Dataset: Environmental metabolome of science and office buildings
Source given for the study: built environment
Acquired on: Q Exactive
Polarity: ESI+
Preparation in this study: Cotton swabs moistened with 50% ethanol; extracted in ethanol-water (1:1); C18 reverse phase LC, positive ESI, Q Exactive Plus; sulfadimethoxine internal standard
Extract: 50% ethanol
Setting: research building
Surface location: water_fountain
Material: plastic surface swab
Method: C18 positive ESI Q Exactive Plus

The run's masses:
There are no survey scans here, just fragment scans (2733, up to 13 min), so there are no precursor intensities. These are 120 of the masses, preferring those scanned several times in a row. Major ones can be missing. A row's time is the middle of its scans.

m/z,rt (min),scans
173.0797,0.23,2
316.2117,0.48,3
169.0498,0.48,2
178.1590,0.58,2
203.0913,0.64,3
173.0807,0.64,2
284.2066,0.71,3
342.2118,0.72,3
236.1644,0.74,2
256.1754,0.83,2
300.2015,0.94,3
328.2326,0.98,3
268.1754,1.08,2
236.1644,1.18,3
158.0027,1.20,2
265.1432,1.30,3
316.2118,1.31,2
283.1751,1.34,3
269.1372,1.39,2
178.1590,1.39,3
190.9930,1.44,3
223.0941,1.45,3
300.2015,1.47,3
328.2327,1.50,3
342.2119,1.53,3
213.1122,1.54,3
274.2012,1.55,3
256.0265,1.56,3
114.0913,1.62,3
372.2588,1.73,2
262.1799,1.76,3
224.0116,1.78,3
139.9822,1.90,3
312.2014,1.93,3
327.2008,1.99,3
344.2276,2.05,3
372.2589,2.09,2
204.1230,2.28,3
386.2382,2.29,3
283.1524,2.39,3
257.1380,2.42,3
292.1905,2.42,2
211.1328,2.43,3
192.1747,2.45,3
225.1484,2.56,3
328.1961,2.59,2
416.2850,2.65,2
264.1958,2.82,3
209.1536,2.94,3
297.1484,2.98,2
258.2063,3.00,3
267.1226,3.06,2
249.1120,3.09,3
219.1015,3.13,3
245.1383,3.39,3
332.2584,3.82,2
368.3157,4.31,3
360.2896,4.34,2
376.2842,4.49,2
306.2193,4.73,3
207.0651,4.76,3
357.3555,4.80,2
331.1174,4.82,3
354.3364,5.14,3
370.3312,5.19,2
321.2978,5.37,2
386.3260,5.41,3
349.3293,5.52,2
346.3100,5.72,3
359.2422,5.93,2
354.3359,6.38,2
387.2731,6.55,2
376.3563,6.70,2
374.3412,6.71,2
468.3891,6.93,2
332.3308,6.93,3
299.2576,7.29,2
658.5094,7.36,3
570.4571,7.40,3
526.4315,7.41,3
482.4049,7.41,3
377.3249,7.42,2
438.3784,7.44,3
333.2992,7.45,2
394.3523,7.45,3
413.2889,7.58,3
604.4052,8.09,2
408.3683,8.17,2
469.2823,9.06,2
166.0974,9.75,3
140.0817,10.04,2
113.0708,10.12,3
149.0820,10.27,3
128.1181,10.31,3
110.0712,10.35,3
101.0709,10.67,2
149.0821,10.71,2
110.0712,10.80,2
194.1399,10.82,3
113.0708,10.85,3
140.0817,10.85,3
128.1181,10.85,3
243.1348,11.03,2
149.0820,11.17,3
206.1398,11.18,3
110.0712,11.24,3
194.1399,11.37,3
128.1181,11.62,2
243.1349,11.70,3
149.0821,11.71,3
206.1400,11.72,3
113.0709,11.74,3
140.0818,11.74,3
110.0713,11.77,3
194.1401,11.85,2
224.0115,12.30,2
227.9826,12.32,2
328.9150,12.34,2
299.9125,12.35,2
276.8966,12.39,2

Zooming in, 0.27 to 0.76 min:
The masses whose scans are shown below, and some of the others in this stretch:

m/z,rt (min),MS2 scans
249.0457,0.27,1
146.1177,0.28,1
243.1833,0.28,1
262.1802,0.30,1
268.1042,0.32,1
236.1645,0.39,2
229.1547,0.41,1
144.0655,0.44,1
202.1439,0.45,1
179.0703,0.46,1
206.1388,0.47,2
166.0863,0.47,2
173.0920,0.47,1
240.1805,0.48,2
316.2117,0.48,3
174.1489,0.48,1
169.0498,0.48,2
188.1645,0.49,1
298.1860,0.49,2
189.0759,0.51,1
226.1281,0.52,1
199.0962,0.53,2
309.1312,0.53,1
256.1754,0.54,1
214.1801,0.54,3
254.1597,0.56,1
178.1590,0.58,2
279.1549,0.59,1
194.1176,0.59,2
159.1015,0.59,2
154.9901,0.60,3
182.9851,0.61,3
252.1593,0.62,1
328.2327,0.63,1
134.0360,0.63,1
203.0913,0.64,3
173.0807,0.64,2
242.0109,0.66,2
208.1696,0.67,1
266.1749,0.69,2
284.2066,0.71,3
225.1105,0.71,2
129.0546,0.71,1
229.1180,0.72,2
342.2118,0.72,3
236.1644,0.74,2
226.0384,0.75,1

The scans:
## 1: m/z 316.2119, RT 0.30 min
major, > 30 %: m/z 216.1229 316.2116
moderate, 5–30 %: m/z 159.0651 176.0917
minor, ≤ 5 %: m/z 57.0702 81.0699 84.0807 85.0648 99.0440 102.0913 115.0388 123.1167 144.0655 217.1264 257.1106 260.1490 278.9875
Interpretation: Tentatively COC(=O)CCC(=O)OCCN1C(C)(C)CC(O)CC1(C)C (C16H29NO5, [M+H]+). Confidence 0.65.
Ranked candidates for C16H29NO5 [M+H]+:
- COC(=O)CCC(=O)OCCN1C(C)(C)CC(O)CC1(C)C 0.65
- C=C(CC(=O)OC)OOCCN1C(C)(C)CC(O)CC1(C)C 0.06
- COC(=O)CCC(=O)OCCN1C(C)(C)CCC(O)C1(C)C 0.03
- not listed 0.26
Fragment ions:
- 84.0807 C5H10N+
- 85.0648 C5H9O+
- 102.0913 C5H12NO+
- 115.0388 C5H7O3+
- 123.1167 C9H15+
- 159.0651 C7H11O4+
- 176.0917 C7H14NO4+
- 216.1229 C10H18NO4+
- 316.2116 C16H30NO5+ precursor

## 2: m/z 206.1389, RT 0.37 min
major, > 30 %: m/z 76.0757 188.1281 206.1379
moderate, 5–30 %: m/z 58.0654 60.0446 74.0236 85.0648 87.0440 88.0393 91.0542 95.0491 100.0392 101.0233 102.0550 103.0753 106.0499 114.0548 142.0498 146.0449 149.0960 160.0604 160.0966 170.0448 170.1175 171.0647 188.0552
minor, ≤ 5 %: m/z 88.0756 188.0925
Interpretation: Likely Dexpanthenol, CC(C)(CO)C(O)C(=O)NCCCO or a close isomer (C9H19NO4, [M+H]+). Confidence 0.81.
Ranked candidates for C9H19NO4 [M+H]+:
- Dexpanthenol, CC(C)(CO)C(O)C(=O)NCCCO 0.49
- not listed 0.51
Fragment ions:
- 58.0654 C3H8N+
- 60.0446 C2H6NO+
- 74.0236 C2H4NO2+
- 76.0757 C3H10NO+
- 85.0648 C5H9O+
- 87.0440 C4H7O2+
- 88.0393 C3H6NO2+
- 88.0756 C4H10NO+
- 91.0542 C7H7+
- 95.0491 C6H7O+
- 100.0392 C4H6NO2+
- 101.0233 C4H5O3+
- 102.0550 C4H8NO2+
- 103.0753 C5H11O2+
- 106.0499 C3H8NO3+
- 160.0966 C7H14NO3+ (C2H6O lost)
- 170.1175 C9H16NO2+ (2 H2O lost)
- 188.1281 C9H18NO3+ (H2O lost)
- 206.1379 C9H20NO4+ precursor

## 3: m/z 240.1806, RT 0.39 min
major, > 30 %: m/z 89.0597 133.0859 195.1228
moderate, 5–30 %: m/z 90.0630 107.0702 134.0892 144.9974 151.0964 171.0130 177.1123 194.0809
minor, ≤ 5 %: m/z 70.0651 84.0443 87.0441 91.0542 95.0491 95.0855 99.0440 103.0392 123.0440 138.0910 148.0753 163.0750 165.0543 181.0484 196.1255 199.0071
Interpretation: C10H26NO5+; most likely C10H22O5 as [M+NH4]+. No structure assigned. Confidence 0.76.
Ranked candidates for C10H22O5 [M+NH4]+:
- 3,6,9,12-Tetraoxatetradecan-1-ol, CCOCCOCCOCCOCCO 0.21
- not listed 0.79
Fragment ions:
- 89.0597 C4H9O2+
- 107.0702 C4H11O3+
- 151.0964 C6H15O4+ (C4H11NO lost)
- 177.1123 C8H17O4+
- 195.1228 C8H19O5+ (C2H7N lost)

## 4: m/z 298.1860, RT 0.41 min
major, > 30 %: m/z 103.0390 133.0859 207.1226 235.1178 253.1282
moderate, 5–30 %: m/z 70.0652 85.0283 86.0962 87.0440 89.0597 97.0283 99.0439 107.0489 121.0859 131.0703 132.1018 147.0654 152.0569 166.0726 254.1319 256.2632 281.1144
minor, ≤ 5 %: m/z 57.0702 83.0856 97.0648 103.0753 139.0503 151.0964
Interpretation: C12H28NO7+; most likely C12H24O7 as [M+NH4]+. No structure assigned. A better scan would help confirm this. Confidence 0.87.
Fragment ions:
- 57.0702 C4H9+
- 83.0856 C6H11+
- 85.0283 C4H5O2+
- 87.0440 C4H7O2+
- 89.0597 C4H9O2+
- 97.0283 C5H5O2+
- 97.0648 C6H9O+
- 99.0439 C5H7O2+
- 103.0390 C4H7O3+
- 103.0753 C5H11O2+
- 107.0489 C7H7O+
- 121.0859 C5H13O3+
- 131.0703 C6H11O3+
- 133.0859 C6H13O3+
- 147.0654 C6H11O4+
- 151.0964 C6H15O4+
- 207.1226 C9H19O5+ (C3H9NO2 lost)
- 235.1178 C10H19O6+
- 253.1282 C10H21O7+ (C2H7N lost)

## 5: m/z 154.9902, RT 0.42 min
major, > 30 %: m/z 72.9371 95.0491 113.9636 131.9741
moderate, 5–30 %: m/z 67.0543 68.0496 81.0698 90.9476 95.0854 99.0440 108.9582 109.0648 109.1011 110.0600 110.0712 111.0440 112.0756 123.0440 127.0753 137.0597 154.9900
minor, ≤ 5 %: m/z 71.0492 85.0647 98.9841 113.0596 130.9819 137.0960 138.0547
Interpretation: Reads as iron adduct ion (FeC4H7N2O+). Confidence 0.89.

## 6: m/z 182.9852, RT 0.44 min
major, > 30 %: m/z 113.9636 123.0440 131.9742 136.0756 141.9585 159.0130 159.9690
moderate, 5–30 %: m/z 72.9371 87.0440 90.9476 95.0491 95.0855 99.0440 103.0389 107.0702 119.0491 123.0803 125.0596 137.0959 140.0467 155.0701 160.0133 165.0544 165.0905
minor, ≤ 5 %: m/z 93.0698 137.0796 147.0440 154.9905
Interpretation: Reads as iron adduct ion (FeC5H7N2O2+). Confidence 0.88.

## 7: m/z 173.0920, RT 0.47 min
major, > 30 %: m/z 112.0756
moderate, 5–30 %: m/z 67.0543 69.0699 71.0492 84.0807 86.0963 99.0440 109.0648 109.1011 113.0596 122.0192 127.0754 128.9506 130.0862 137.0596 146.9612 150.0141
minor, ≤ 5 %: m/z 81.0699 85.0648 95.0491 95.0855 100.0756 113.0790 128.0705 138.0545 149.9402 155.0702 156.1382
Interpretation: Composition C7H13N2O3+; not identified further. Confidence 0.99.
Fragment ions:
- 67.0543 C5H7+
- 69.0699 C5H9+
- 71.0492 C4H7O+
- 81.0699 C6H9+ (CH4N2O3 lost)
- 84.0807 C5H10N+ (C2H3NO3 lost)
- 85.0648 C5H9O+ (C2H4N2O2 lost)
- 86.0963 C5H12N+ (C2HNO3 lost)
- 95.0491 C6H7O+ (CH6N2O2 lost)
- 99.0440 C5H7O2+ (C2H6N2O lost)
- 112.0756 C6H10NO+ (CH3NO2 lost)
- 113.0596 C6H9O2+ (CH4N2O lost)
- 130.0862 C6H12NO2+ (HNCO lost)

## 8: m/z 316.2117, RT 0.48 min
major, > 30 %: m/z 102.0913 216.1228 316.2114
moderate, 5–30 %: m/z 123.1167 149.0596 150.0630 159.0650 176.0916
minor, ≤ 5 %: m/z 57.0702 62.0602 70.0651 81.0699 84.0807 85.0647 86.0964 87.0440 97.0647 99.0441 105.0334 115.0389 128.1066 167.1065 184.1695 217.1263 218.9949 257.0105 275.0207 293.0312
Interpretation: Tentatively COC(=O)CCC(=O)OCCN1C(C)(C)CC(O)CC1(C)C (C16H29NO5, [M+H]+). Confidence 0.61.
Ranked candidates for C16H29NO5 [M+H]+:
- COC(=O)CCC(=O)OCCN1C(C)(C)CC(O)CC1(C)C 0.61
- C=C(CC(=O)OC)OOCCN1C(C)(C)CC(O)CC1(C)C 0.06
- COC(=O)CCC(=O)OCCN1C(C)(C)CCC(O)C1(C)C 0.03
- not listed 0.30
Fragment ions:
- 81.0699 C6H9+
- 84.0807 C5H10N+
- 85.0647 C5H9O+
- 87.0440 C4H7O2+
- 99.0441 C5H7O2+
- 102.0913 C5H12NO+
- 115.0389 C5H7O3+
- 123.1167 C9H15+
- 149.0596 C9H9O2+
- 159.0650 C7H11O4+
- 176.0916 C7H14NO4+
- 216.1228 C10H18NO4+
- 316.2114 C16H30NO5+ precursor

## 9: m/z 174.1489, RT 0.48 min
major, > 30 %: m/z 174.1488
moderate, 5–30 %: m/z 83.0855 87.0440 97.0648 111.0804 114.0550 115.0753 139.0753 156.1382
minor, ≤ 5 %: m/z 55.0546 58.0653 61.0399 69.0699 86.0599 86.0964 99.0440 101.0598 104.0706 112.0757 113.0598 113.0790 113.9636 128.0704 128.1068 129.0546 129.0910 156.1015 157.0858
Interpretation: Composition C9H20NO2+; not identified further. Confidence 0.97.
Fragment ions:
- 55.0546 C4H7+
- 58.0653 C3H8N+
- 69.0699 C5H9+
- 83.0855 C6H11+ (C3H9NO2 lost)
- 86.0599 C4H8NO+ (C5H12O lost)
- 86.0964 C5H12N+ (C4H8O2 lost)
- 87.0440 C4H7O2+ (C5H13N lost)
- 97.0648 C6H9O+
- 101.0598 C5H9O2+ (C4H11N lost)
- 104.0706 C4H10NO2+ (C5H10 lost)
- 111.0804 C7H11O+
- 112.0757 C6H10NO+
- 115.0753 C6H11O2+ (C3H9N lost)
- 128.1068 C7H14NO+ (C2H6O lost)
- 129.0910 C7H13O2+ (C2H7N lost)
- 156.1382 C9H18NO+ (H2O lost)
- 174.1488 C9H20NO2+ precursor

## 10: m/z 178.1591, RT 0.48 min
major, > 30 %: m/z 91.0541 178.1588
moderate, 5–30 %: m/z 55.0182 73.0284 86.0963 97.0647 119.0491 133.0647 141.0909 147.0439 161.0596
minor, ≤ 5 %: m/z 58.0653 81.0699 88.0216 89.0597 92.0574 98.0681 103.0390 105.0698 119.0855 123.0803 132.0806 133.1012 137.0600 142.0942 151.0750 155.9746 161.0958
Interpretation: C12H20N+; most likely C12H20N as [M]+. No structure assigned. Confidence 0.81.
Ranked candidates for C12H20N [M]+:
- benzyl-dimethyl-propylazanium, CCC[N+](C)(C)Cc1ccccc1 0.43
- benzyl-diethyl-methylazanium, CC[N+](C)(CC)Cc1ccccc1 0.03
- not listed 0.54
Fragment ions:
- 58.0653 C3H8N+
- 86.0963 C5H12N+ (C7H8 lost)
- 91.0541 C7H7+ (C5H13N lost)
- 105.0698 C8H9+ (C4H11N lost)
- 133.1012 C10H13+ (C2H7N lost)
- 178.1588 C12H20N+ precursor

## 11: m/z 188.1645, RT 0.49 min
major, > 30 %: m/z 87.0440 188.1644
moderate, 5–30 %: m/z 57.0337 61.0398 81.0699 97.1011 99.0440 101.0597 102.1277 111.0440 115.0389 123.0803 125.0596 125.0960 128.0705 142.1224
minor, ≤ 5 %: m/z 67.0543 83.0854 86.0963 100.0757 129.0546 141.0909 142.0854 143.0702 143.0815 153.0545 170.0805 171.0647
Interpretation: Composition C10H22NO2+; not identified further. Confidence 0.95.
Fragment ions:
- 57.0337 C3H5O+
- 67.0543 C5H7+
- 81.0699 C6H9+
- 83.0854 C6H11+
- 86.0963 C5H12N+
- 87.0440 C4H7O2+
- 97.1011 C7H13+ (C3H9NO2 lost)
- 99.0440 C5H7O2+
- 100.0757 C5H10NO+ (C5H12O lost)
- 101.0597 C5H9O2+ (C5H13N lost)
- 102.1277 C6H16N+ (C4H6O2 lost)
- 125.0960 C8H13O+
- 142.1224 C8H16NO+ (C2H6O lost)
- 188.1644 C10H22NO2+ precursor

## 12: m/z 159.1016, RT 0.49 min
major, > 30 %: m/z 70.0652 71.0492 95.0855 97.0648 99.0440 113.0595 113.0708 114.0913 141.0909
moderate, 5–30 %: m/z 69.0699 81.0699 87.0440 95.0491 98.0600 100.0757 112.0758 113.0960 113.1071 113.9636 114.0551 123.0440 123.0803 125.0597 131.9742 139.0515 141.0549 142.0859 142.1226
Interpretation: Neutral losses: H2O to 141.0909, 2 H2O to 123.0803, C2H6O to 113.0595, CH2O2 + H2O to 95.0855. Small ions: 141.0909 C8H13O2+, 114.0913 C6H12NO+, 114.0551 C5H8NO2+, 113.1071 C6H13N2+, 113.0960 C7H13O+, 113.0708 C5H9N2O+, 113.0595 C6H9O2+, 112.0758 C6H10NO+, 100.0757 C5H10NO+, 99.0440 C5H7O2+, 98.0600 C5H8NO+, 97.0648 C6H9O+, 95.0855 C7H11+, 87.0440 C4H7O2+, 81.0699 C6H9+, 71.0492 C4H7O+, 69.0699 C5H9+. Formula: undetermined. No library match.

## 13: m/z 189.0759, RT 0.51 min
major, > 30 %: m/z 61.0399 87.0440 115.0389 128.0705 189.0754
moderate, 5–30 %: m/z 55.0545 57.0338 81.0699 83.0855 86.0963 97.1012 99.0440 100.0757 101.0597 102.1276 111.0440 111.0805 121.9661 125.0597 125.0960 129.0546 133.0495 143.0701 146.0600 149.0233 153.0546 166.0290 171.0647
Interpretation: Composition C8H13O5+; not identified further. Confidence 0.97.
Fragment ions:
- 55.0545 C4H7+
- 57.0338 C3H5O+
- 81.0699 C6H9+
- 83.0855 C6H11+
- 87.0440 C4H7O2+
- 99.0440 C5H7O2+ (C3H6O3 lost)
- 101.0597 C5H9O2+ (C3H4O3 lost)
- 111.0440 C6H7O2+ (C2H6O3 lost)
- 111.0805 C7H11O+ (CH2O4 lost)
- 115.0389 C5H7O3+ (C3H6O2 lost)
- 125.0597 C7H9O2+ (CH2O2 + H2O lost)
- 129.0546 C6H9O3+ (C2H4O2 lost)
- 133.0495 C5H9O4+ (C3H4O lost)
- 143.0701 C7H11O3+ (CH2O2 lost)
- 153.0546 C8H9O3+ (2 H2O lost)
- 171.0647 C8H11O4+ (H2O lost)
- 189.0754 C8H13O5+ precursor

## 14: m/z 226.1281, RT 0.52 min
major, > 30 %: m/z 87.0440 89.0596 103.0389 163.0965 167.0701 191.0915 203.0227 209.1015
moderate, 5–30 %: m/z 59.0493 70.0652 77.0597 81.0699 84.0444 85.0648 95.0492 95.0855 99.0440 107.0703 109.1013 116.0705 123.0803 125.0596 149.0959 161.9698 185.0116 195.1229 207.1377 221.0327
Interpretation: Composition C8H20NO6+; not identified further. Confidence 0.97.
Fragment ions:
- 59.0493 C3H7O+
- 77.0597 C3H9O2+
- 81.0699 C6H9+
- 85.0648 C5H9O+
- 87.0440 C4H7O2+
- 89.0596 C4H9O2+
- 95.0492 C6H7O+
- 95.0855 C7H11+
- 99.0440 C5H7O2+
- 103.0389 C4H7O3+
- 107.0703 C4H11O3+
- 125.0596 C7H9O2+
- 163.0965 C7H15O4+ (CH5NO2 lost)
- 191.0915 C8H15O5+ (H2O + NH3 lost)
- 209.1015 C8H17O6+ (NH3 lost)

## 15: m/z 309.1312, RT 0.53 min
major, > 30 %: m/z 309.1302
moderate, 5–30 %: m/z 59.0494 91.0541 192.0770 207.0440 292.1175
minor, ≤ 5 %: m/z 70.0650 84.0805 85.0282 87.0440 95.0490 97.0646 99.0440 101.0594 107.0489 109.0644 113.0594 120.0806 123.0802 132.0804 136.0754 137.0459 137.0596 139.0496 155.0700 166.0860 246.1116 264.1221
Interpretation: Small ions: 155.0700 C8H11O3+, 139.0496 C6H7N2O2+, 137.0459 C5H5N4O+, 136.0754 C8H10NO+, 132.0804 C9H10N+, 123.0802 C8H11O+, 120.0806 C8H10N+, 113.0594 C6H9O2+, 109.0644 C7H9O+, 107.0489 C7H7O+, 101.0594 C5H9O2+, 99.0440 C5H7O2+, 97.0646 C6H9O+, 95.0490 C6H7O+, 91.0541 C7H7+, 87.0440 C4H7O2+, 85.0282 C4H5O2+, 84.0805 C5H10N+, 70.0650 C4H8N+, 59.0494 C3H7O+. Formula: undetermined. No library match.

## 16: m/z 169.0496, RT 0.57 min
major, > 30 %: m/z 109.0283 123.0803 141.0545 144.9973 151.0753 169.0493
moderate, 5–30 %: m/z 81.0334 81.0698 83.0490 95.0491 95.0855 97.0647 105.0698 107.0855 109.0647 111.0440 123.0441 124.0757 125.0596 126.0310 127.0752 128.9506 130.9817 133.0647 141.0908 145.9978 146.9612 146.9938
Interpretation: C8H9O4+; most likely C8H8O4 as [M+H]+. No structure assigned.

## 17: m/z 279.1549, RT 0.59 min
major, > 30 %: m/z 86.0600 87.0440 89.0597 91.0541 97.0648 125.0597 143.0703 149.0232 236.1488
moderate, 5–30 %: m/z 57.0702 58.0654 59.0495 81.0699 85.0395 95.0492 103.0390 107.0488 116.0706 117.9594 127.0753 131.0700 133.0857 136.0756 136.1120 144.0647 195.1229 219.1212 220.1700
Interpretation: Tentative composition C11H23N2O6+. This ion alone may not settle the call. Confidence 0.64.
Fragment ions:
- 57.0702 C4H9+
- 58.0654 C3H8N+
- 59.0495 C3H7O+
- 81.0699 C6H9+
- 85.0395 C3H5N2O+
- 86.0600 C4H8NO+
- 87.0440 C4H7O2+
- 89.0597 C4H9O2+
- 91.0541 C7H7+
- 95.0492 C6H7O+
- 97.0648 C6H9O+
- 103.0390 C4H7O3+
- 107.0488 C7H7O+
- 116.0706 C5H10NO2+
- 125.0597 C7H9O2+
- 127.0753 C7H11O2+
- 131.0700 C6H11O3+
- 133.0857 C6H13O3+
- 136.0756 C8H10NO+
- 136.1120 C9H14N+
- 143.0703 C7H11O3+
- 144.0647 C6H10NO3+
- 149.0232 C8H5O3+
- 195.1229 C8H19O5+ (C3H4N2O lost)
- 236.1488 C10H22NO5+ (HNCO lost)

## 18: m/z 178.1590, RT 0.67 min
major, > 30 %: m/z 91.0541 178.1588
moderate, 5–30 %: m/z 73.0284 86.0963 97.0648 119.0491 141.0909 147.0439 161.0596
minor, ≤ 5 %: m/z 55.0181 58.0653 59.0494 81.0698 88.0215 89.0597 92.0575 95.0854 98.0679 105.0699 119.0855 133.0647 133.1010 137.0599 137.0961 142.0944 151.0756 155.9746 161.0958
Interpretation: C12H20N+; most likely C12H20N as [M]+. No structure assigned. Confidence 0.82.
Ranked candidates for C12H20N [M]+:
- benzyl-dimethyl-propylazanium, CCC[N+](C)(C)Cc1ccccc1 0.43
- benzyl-diethyl-methylazanium, CC[N+](C)(CC)Cc1ccccc1 0.03
- not listed 0.54
Fragment ions:
- 58.0653 C3H8N+
- 86.0963 C5H12N+ (C7H8 lost)
- 91.0541 C7H7+ (C5H13N lost)
- 105.0699 C8H9+ (C4H11N lost)
- 133.1010 C10H13+ (C2H7N lost)
- 178.1588 C12H20N+ precursor

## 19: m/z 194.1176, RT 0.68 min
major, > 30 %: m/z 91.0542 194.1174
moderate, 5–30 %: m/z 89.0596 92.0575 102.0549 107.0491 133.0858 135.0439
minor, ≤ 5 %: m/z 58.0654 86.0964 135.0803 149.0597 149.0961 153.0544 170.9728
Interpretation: Composition C11H16NO2+; not identified further. Confidence 0.99.
Fragment ions:
- 91.0542 C7H7+
- 102.0549 C4H8NO2+ (C7H8 lost)
- 107.0491 C7H7O+ (C4H9NO lost)
- 135.0439 C8H7O2+ (C3H9N lost)
- 194.1174 C11H16NO2+ precursor

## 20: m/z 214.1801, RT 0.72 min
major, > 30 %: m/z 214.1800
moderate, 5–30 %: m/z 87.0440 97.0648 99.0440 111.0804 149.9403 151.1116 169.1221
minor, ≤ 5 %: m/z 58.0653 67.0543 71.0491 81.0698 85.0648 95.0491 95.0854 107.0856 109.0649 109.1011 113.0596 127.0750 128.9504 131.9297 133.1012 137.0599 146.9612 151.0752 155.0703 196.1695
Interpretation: C12H24NO2+; most likely C12H23NO2 as [M+H]+. No structure assigned. Confidence 0.82.
Fragment ions:
- 58.0653 C3H8N+
- 67.0543 C5H7+
- 71.0491 C4H7O+
- 81.0698 C6H9+
- 85.0648 C5H9O+
- 87.0440 C4H7O2+
- 95.0491 C6H7O+
- 95.0854 C7H11+
- 97.0648 C6H9O+
- 99.0440 C5H7O2+
- 107.0856 C8H11+
- 109.0649 C7H9O+
- 109.1011 C8H13+
- 111.0804 C7H11O+
- 113.0596 C6H9O2+
- 127.0750 C7H11O2+ (C5H13N lost)
- 133.1012 C10H13+
- 151.1116 C10H15O+
- 169.1221 C10H17O2+ (C2H7N lost)
- 196.1695 C12H22NO+ (H2O lost)
- 214.1800 C12H24NO2+ precursor

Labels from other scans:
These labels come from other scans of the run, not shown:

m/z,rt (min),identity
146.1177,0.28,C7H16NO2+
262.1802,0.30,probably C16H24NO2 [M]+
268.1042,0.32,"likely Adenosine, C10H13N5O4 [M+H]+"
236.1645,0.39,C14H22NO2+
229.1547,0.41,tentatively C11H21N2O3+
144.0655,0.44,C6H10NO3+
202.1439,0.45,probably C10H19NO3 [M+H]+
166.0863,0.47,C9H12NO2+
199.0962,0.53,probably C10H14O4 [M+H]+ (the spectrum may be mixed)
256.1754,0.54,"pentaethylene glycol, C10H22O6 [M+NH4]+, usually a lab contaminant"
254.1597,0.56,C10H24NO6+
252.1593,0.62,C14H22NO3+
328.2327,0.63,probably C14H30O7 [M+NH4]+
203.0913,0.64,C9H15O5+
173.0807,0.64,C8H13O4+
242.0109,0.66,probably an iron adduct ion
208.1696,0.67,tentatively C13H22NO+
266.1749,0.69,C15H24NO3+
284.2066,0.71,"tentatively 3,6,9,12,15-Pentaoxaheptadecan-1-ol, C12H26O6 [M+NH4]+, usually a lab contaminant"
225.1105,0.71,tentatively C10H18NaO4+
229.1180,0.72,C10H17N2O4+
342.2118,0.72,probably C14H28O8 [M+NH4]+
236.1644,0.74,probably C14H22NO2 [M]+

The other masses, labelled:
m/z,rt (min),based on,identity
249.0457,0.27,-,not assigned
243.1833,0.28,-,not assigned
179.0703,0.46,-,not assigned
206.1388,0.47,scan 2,"likely Dexpanthenol or an isomer, C9H19NO4 [M+H]+"
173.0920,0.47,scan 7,C7H13N2O3+
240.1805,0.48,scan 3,probably C10H22O5 [M+NH4]+
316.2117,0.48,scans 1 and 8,"tentatively COC(=O)CCC(=O)OCCN1C(C)(C)CC(O)CC1(C)C, C16H29NO5 [M+H]+, usually a lab contaminant"
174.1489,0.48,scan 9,C9H20NO2+
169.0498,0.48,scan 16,probably C8H8O4 [M+H]+
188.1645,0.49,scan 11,C10H22NO2+
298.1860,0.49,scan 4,probably C12H24O7 [M+NH4]+
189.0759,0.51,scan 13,C8H13O5+
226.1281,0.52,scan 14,C8H20NO6+
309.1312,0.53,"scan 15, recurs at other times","not assigned (perhaps background, or a peak's tail)"
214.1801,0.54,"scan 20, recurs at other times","probably C12H23NO2 [M+H]+ (perhaps background, or a peak's tail)"
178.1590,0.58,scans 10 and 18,probably C12H20N [M]+
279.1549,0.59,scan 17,tentatively C11H23N2O6+
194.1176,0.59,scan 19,C11H16NO2+
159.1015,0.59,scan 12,not assigned
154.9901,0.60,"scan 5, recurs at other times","probably an iron adduct ion (perhaps background, or a peak's tail)"
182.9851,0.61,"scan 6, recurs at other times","probably an iron adduct ion (perhaps background, or a peak's tail)"
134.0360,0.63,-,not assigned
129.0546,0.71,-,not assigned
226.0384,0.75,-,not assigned